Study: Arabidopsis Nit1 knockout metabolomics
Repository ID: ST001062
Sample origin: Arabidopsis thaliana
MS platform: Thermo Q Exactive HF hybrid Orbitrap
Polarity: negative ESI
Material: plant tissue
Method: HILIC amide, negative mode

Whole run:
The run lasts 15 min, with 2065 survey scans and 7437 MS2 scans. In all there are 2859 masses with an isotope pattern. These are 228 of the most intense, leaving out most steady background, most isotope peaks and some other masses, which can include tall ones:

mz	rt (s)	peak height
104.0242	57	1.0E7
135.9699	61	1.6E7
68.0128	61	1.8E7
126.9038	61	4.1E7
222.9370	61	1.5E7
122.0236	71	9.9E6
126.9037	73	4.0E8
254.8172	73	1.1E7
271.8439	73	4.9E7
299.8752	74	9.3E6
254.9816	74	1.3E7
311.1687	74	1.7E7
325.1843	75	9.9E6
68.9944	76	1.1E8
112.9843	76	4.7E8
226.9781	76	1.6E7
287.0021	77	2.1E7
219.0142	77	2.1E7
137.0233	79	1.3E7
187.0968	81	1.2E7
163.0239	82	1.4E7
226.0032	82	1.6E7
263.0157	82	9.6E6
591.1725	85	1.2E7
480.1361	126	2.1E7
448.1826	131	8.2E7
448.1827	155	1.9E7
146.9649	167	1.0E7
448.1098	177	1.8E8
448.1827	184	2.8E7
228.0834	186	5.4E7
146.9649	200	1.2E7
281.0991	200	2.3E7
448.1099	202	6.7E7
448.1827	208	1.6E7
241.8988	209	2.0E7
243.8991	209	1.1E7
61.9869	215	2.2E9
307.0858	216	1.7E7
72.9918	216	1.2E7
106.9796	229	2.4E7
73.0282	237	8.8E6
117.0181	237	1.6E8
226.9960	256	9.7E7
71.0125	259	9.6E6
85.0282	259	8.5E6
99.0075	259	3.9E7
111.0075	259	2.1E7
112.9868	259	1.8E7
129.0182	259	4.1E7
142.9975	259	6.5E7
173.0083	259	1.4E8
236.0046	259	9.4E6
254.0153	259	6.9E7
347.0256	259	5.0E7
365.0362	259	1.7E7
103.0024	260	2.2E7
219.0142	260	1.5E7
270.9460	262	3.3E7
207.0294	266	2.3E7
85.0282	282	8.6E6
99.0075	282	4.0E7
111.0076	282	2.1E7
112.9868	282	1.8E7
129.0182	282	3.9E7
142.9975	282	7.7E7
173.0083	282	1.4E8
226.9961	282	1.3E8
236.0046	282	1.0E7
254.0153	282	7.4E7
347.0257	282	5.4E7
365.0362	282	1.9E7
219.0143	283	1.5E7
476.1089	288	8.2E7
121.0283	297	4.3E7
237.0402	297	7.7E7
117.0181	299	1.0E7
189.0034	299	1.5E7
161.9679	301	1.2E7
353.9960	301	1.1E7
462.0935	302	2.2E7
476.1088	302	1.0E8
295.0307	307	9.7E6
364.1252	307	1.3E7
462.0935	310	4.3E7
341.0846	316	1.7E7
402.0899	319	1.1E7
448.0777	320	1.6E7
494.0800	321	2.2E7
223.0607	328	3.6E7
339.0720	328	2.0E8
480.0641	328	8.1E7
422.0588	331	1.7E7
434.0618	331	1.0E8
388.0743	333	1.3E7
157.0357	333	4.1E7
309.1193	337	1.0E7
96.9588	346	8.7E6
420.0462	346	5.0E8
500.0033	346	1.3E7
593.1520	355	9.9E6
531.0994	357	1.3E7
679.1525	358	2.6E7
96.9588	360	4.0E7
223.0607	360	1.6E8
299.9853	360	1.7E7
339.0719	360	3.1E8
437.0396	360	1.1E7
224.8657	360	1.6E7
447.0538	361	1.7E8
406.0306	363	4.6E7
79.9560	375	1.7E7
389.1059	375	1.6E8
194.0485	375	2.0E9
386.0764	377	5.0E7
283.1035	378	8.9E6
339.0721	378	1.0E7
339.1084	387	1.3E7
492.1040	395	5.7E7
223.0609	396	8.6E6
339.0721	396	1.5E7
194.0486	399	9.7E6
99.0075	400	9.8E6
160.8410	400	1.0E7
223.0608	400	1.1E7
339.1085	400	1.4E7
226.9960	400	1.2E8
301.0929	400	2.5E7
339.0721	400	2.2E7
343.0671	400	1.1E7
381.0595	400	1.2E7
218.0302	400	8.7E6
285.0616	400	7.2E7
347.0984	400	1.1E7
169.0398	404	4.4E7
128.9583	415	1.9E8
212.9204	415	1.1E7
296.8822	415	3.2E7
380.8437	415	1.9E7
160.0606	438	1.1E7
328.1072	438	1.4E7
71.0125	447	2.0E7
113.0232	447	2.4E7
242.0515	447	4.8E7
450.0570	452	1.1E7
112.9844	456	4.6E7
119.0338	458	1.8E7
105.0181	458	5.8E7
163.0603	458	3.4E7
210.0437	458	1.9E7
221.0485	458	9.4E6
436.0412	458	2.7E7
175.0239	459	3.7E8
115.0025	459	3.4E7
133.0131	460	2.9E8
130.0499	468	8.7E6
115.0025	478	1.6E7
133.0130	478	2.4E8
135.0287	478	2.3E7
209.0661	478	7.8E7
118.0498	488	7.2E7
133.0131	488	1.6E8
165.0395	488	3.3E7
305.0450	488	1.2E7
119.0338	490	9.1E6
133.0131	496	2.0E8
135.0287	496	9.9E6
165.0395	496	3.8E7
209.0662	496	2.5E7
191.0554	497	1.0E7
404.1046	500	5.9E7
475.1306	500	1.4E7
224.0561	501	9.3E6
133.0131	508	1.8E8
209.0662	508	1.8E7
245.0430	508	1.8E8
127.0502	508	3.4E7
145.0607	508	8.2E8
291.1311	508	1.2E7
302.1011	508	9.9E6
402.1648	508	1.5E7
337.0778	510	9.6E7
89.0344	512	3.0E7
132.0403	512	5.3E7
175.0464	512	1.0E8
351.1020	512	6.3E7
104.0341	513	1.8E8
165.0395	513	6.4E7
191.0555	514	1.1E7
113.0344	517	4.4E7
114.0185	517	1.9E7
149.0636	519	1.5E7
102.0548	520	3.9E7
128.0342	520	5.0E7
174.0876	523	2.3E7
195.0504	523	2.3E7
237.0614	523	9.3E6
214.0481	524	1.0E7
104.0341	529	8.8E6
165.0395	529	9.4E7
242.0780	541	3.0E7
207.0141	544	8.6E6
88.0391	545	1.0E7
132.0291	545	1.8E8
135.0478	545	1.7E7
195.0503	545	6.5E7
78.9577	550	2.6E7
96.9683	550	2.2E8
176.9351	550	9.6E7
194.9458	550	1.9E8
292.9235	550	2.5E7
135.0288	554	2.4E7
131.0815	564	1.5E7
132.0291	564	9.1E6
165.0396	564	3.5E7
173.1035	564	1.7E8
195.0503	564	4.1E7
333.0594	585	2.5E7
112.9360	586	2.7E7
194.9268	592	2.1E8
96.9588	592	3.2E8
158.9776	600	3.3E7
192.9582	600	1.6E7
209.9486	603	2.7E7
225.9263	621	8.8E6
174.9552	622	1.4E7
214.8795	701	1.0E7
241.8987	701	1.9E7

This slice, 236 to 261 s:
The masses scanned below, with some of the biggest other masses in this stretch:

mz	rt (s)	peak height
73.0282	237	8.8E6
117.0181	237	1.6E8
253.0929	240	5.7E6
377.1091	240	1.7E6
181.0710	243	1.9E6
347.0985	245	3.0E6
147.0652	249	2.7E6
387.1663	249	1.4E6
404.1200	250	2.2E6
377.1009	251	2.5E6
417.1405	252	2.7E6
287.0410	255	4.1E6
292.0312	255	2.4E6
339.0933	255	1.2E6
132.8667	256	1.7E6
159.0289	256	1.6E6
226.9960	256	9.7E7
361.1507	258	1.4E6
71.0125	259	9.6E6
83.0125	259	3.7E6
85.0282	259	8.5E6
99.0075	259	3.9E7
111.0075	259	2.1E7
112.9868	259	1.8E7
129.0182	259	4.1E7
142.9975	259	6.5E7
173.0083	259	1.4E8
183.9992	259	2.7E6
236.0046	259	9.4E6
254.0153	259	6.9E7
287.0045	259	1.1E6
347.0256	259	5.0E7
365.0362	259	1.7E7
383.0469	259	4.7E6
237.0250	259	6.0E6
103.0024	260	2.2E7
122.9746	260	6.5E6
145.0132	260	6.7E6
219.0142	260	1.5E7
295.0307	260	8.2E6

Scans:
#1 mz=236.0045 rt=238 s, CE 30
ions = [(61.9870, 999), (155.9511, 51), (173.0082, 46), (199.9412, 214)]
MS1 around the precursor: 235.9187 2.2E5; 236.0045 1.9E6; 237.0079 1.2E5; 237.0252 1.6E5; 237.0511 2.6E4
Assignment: Ranked ion formulas (unconfirmed): C6H6NO9-, score 0.85; C7H10NO4S2-, score 0.15.

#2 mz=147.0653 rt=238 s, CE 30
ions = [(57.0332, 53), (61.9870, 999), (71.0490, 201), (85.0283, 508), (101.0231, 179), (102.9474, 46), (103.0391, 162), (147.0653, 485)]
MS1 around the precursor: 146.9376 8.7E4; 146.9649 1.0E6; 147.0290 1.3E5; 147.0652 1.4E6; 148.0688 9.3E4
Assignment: Assigned product ions: 103.0391 C4H7O3-, 101.0231 C4H5O3-, 85.0283 C4H5O2-, 71.0490 C4H7O-, 57.0332 C3H5O-. Composition C6H11O4-; not identified further.

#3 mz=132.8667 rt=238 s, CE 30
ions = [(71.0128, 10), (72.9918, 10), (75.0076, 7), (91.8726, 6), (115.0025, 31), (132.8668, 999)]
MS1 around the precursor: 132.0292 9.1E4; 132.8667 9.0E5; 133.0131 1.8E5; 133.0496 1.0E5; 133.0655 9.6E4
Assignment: Unknown.

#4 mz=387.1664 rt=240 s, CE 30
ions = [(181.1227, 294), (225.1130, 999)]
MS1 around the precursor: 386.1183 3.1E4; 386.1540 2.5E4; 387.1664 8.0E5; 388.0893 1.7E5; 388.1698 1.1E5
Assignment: Likely formula C18H28O9 ([M-H]-, ion C18H27O9-).

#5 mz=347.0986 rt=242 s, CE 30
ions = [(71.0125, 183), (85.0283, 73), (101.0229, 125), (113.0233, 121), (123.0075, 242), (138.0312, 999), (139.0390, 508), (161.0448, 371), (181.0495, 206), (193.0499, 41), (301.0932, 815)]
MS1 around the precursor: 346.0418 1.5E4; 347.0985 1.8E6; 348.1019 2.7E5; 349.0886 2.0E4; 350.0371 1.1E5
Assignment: Fragment formulas: 181.0495 C9H9O4-, 161.0448 C6H9O5-, 139.0390 C7H7O3-, 71.0125 C3H3O2-. Composition C14H19O10-; not identified further.

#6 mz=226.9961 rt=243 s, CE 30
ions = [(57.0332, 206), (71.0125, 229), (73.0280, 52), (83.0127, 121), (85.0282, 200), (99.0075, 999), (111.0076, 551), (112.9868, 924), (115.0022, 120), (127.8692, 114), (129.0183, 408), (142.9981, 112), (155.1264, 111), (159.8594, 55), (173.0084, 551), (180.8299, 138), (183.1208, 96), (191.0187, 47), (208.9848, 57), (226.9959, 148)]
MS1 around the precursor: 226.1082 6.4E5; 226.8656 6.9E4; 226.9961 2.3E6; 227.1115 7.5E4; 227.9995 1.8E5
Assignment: Fragment formulas: 112.9868 C4HO4-, 111.0076 C5H3O3-, 99.0075 C4H3O3-. Likely formula C6H9ClO7 ([M-H]-, ion C6H8ClO7-).
Candidates, with the chance of each:
O=C1OC(C(O)CO)C2(O)OC12O as [M+Cl]- (0.08)
5-[(1S)-1,2-dihydroxyethyl]-4-hydroperoxyoxolane-2,3-dione, O=C1OC(C(O)CO)C(OO)C1=O as [M+Cl]- (0.07)
5-[(1S)-1,2-dihydroxyethyl]-3,3-dihydroxyoxolane-2,4-dione, O=C1OC(C(O)CO)C(=O)C1(O)O as [M+Cl]- (0.06)
O=C(O)C(O)C(O)C(Cl)C(O)C(=O)O as [M-H]- (in silico) (0.04)
not listed (0.75)

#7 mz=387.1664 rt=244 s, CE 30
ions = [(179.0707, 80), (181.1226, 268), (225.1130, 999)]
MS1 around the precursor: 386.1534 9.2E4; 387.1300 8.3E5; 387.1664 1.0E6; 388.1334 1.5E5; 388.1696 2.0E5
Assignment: Fragment formulas: 181.1226 C11H17O2-, 179.0707 C10H11O3-. Likely formula C18H28O9 ([M-H]-, ion C18H27O9-).

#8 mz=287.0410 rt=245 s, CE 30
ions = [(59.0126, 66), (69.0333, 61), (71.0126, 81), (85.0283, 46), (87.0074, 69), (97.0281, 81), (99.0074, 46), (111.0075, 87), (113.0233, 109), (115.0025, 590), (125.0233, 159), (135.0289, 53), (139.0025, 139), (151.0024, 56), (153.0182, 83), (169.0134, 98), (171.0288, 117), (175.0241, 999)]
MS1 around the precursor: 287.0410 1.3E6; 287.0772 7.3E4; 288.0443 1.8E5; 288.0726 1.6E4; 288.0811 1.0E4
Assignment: Fragment formulas: 175.0241 C6H7O6-, 171.0288 C7H7O5-, 125.0233 C6H5O3-, 115.0025 C4H3O4-. Likely formula C11H12O9 ([M-H]-, ion C11H11O9-).

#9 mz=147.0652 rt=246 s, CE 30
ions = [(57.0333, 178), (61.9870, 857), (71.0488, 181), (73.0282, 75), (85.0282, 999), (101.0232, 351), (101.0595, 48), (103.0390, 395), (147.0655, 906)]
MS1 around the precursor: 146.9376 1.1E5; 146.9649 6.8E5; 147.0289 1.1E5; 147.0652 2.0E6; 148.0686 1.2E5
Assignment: Assigned product ions: 103.0390 C4H7O3-, 101.0232 C4H5O3-, 85.0282 C4H5O2-. Composition C6H11O4-; not identified further.

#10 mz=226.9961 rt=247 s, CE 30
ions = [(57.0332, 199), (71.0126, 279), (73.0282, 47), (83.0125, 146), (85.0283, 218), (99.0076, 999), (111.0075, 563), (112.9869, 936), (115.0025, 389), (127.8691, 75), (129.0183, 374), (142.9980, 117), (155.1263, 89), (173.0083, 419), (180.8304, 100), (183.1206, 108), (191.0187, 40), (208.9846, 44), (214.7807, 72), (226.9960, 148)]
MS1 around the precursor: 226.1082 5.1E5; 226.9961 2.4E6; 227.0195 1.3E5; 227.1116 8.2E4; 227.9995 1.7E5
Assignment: Assigned product ions: 112.9869 C4HO4-, 111.0075 C5H3O3-, 99.0076 C4H3O3-. Likely formula C6H9ClO7 ([M-H]-, ion C6H8ClO7-).
Candidates, with the chance of each:
O=C1OC(C(O)CO)C2(O)OC12O as [M+Cl]- (0.08)
5-[(1S)-1,2-dihydroxyethyl]-4-hydroperoxyoxolane-2,3-dione, O=C1OC(C(O)CO)C(OO)C1=O as [M+Cl]- (0.07)
5-[(1S)-1,2-dihydroxyethyl]-3,3-dihydroxyoxolane-2,4-dione, O=C1OC(C(O)CO)C(=O)C1(O)O as [M+Cl]- (0.06)
O=C(O)C(O)C(O)C(Cl)C(O)C(=O)O as [M-H]- (in silico) (0.04)
not listed (0.75)

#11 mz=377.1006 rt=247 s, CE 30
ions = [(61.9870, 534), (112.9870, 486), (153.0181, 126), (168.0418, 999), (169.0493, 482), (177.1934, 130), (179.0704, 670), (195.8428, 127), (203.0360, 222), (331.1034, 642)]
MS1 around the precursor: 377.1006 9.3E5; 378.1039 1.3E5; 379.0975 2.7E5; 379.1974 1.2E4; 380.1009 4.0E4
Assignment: Assigned ions: 179.0704 C10H11O3-, 169.0493 C8H9O4-, 153.0181 C7H5O4-, 112.9870 C4HO4-. Best ion formula, uncertain: C16H22ClO8-.

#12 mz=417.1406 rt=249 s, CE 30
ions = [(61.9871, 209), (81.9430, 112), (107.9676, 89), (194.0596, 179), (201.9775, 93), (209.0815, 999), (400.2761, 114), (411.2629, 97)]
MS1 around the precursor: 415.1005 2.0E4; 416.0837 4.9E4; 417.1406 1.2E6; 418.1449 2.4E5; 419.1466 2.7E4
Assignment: Composition C18H25O11-; not identified further.

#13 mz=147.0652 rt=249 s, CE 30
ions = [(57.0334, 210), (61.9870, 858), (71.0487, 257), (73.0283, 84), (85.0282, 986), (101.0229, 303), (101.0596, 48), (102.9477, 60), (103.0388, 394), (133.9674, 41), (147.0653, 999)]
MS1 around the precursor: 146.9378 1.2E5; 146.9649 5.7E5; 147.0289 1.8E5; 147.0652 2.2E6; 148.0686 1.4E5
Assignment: Fragments: 103.0388 C4H7O3-, 101.0229 C4H5O3-, 85.0282 C4H5O2-, 73.0283 C3H5O2-, 71.0487 C4H7O-, 57.0334 C3H5O-. Composition C6H11O4-; not identified further.

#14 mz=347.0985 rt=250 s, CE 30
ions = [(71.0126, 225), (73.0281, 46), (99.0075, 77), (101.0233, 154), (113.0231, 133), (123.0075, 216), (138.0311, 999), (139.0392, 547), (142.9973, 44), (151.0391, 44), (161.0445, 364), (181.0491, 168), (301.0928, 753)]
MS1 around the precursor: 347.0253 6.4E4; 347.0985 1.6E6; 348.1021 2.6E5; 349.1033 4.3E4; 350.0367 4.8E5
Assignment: Assigned product ions: 161.0445 C6H9O5-, 139.0392 C7H7O3-. Composition C14H19O10-; not identified further.

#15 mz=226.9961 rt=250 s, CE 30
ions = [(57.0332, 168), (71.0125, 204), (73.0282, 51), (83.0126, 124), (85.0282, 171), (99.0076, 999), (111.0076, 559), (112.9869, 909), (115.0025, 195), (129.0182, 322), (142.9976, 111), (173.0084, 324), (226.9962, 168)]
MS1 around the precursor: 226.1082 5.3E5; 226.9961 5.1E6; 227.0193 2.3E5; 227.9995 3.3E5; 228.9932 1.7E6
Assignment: Assigned ions: 112.9869 C4HO4-, 99.0076 C4H3O3-. Likely formula C6H9ClO7 ([M-H]-, ion C6H8ClO7-).
Candidates, with the chance of each:
O=C1OC(C(O)CO)C2(O)OC12O as [M+Cl]- (0.08)
5-[(1S)-1,2-dihydroxyethyl]-4-hydroperoxyoxolane-2,3-dione, O=C1OC(C(O)CO)C(OO)C1=O as [M+Cl]- (0.07)
5-[(1S)-1,2-dihydroxyethyl]-3,3-dihydroxyoxolane-2,4-dione, O=C1OC(C(O)CO)C(=O)C1(O)O as [M+Cl]- (0.06)
O=C(O)C(O)C(O)C(Cl)C(O)C(=O)O as [M-H]- (in silico) (0.04)
not listed (0.75)

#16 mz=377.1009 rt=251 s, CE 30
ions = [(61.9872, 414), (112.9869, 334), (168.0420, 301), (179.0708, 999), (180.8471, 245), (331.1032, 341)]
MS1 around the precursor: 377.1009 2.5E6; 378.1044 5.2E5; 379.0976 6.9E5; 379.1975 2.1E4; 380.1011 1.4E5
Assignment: Assigned product ions: 179.0708 C10H11O3-, 112.9869 C4HO4-. Best ion formula, uncertain: C16H22ClO8-.

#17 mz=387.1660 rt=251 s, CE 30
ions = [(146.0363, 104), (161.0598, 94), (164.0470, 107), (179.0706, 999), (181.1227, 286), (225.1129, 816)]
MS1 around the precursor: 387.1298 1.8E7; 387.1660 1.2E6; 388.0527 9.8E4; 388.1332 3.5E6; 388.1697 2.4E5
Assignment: Likely formula C18H28O9 ([M-H]-, ion C18H27O9-). This scan alone may not settle the call. The spectrum may be mixed.

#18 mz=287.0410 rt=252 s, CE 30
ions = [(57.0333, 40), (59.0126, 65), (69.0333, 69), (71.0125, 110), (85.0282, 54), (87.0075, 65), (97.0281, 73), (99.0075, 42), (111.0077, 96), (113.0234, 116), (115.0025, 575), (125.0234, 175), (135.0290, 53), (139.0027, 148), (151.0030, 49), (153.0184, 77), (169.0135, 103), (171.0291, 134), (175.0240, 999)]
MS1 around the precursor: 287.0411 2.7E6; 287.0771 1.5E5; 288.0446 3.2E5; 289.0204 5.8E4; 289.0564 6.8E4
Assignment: Assigned ions: 175.0240 C6H7O6-, 115.0025 C4H3O4-. Likely formula C11H12O9 ([M-H]-, ion C11H11O9-).

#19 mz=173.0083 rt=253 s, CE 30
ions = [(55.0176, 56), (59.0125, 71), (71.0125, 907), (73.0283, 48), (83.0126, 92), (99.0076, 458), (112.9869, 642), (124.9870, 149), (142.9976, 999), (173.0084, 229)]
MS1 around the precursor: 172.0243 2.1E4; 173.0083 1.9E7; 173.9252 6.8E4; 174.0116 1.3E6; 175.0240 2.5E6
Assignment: Neutral losses: CH2O (formaldehyde) to 142.9976. [M-H]-, C6H6O6, O=C1OC(C(O)CO)C(=O)C1=O, Dehydroascorbic acid [level 2]

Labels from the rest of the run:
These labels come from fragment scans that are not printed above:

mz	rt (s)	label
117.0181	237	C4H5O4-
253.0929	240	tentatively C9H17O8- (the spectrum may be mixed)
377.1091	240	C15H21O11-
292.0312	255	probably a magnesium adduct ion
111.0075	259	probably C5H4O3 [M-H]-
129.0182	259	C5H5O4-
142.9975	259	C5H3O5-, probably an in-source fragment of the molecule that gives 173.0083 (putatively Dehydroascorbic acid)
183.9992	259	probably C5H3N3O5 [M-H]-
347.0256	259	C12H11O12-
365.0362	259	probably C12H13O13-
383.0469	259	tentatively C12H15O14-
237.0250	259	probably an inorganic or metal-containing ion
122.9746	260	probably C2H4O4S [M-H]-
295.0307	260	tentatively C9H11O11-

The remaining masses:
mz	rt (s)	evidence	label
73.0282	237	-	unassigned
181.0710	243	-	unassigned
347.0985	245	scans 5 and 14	C14H19O10-
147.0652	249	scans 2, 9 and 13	C6H11O4-
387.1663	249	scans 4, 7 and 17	probably C18H28O9 [M-H]-
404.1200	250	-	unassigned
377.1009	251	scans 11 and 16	tentatively C16H22ClO8-
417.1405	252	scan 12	C18H25O11-
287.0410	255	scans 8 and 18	probably C11H12O9 [M-H]-
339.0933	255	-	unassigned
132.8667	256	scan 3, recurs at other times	unassigned (perhaps background, or a peak's tail)
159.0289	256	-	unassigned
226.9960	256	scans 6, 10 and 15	probably C6H9ClO7 [M-H]-
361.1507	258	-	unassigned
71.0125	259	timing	probably an in-source fragment of the molecule that gives 173.0083 (putatively Dehydroascorbic acid)
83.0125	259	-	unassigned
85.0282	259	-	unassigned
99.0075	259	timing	probably an in-source fragment of the molecule that gives 173.0083 (putatively Dehydroascorbic acid)
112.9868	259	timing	probably an in-source fragment of the molecule that gives 173.0083 (putatively Dehydroascorbic acid)
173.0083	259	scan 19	putatively Dehydroascorbic acid, C6H6O6 [M-H]-
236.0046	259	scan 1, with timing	probably [M+NO3]- of the molecule that gives 173.0083 (putatively Dehydroascorbic acid)
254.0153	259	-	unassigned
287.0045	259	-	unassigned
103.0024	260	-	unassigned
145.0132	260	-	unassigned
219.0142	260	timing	probably [M+HCOO]- of the molecule that gives 173.0083 (putatively Dehydroascorbic acid)

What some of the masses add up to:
- At 259 s, 7 masses probably come from one molecule, putatively Dehydroascorbic acid (C6H6O6): 173.0083 [M-H]-, 219.0142 [M+HCOO]-, 236.0046 [M+NO3]-, 71.0125 fragment, 99.0075 fragment, 112.9868 fragment and 142.9975 fragment.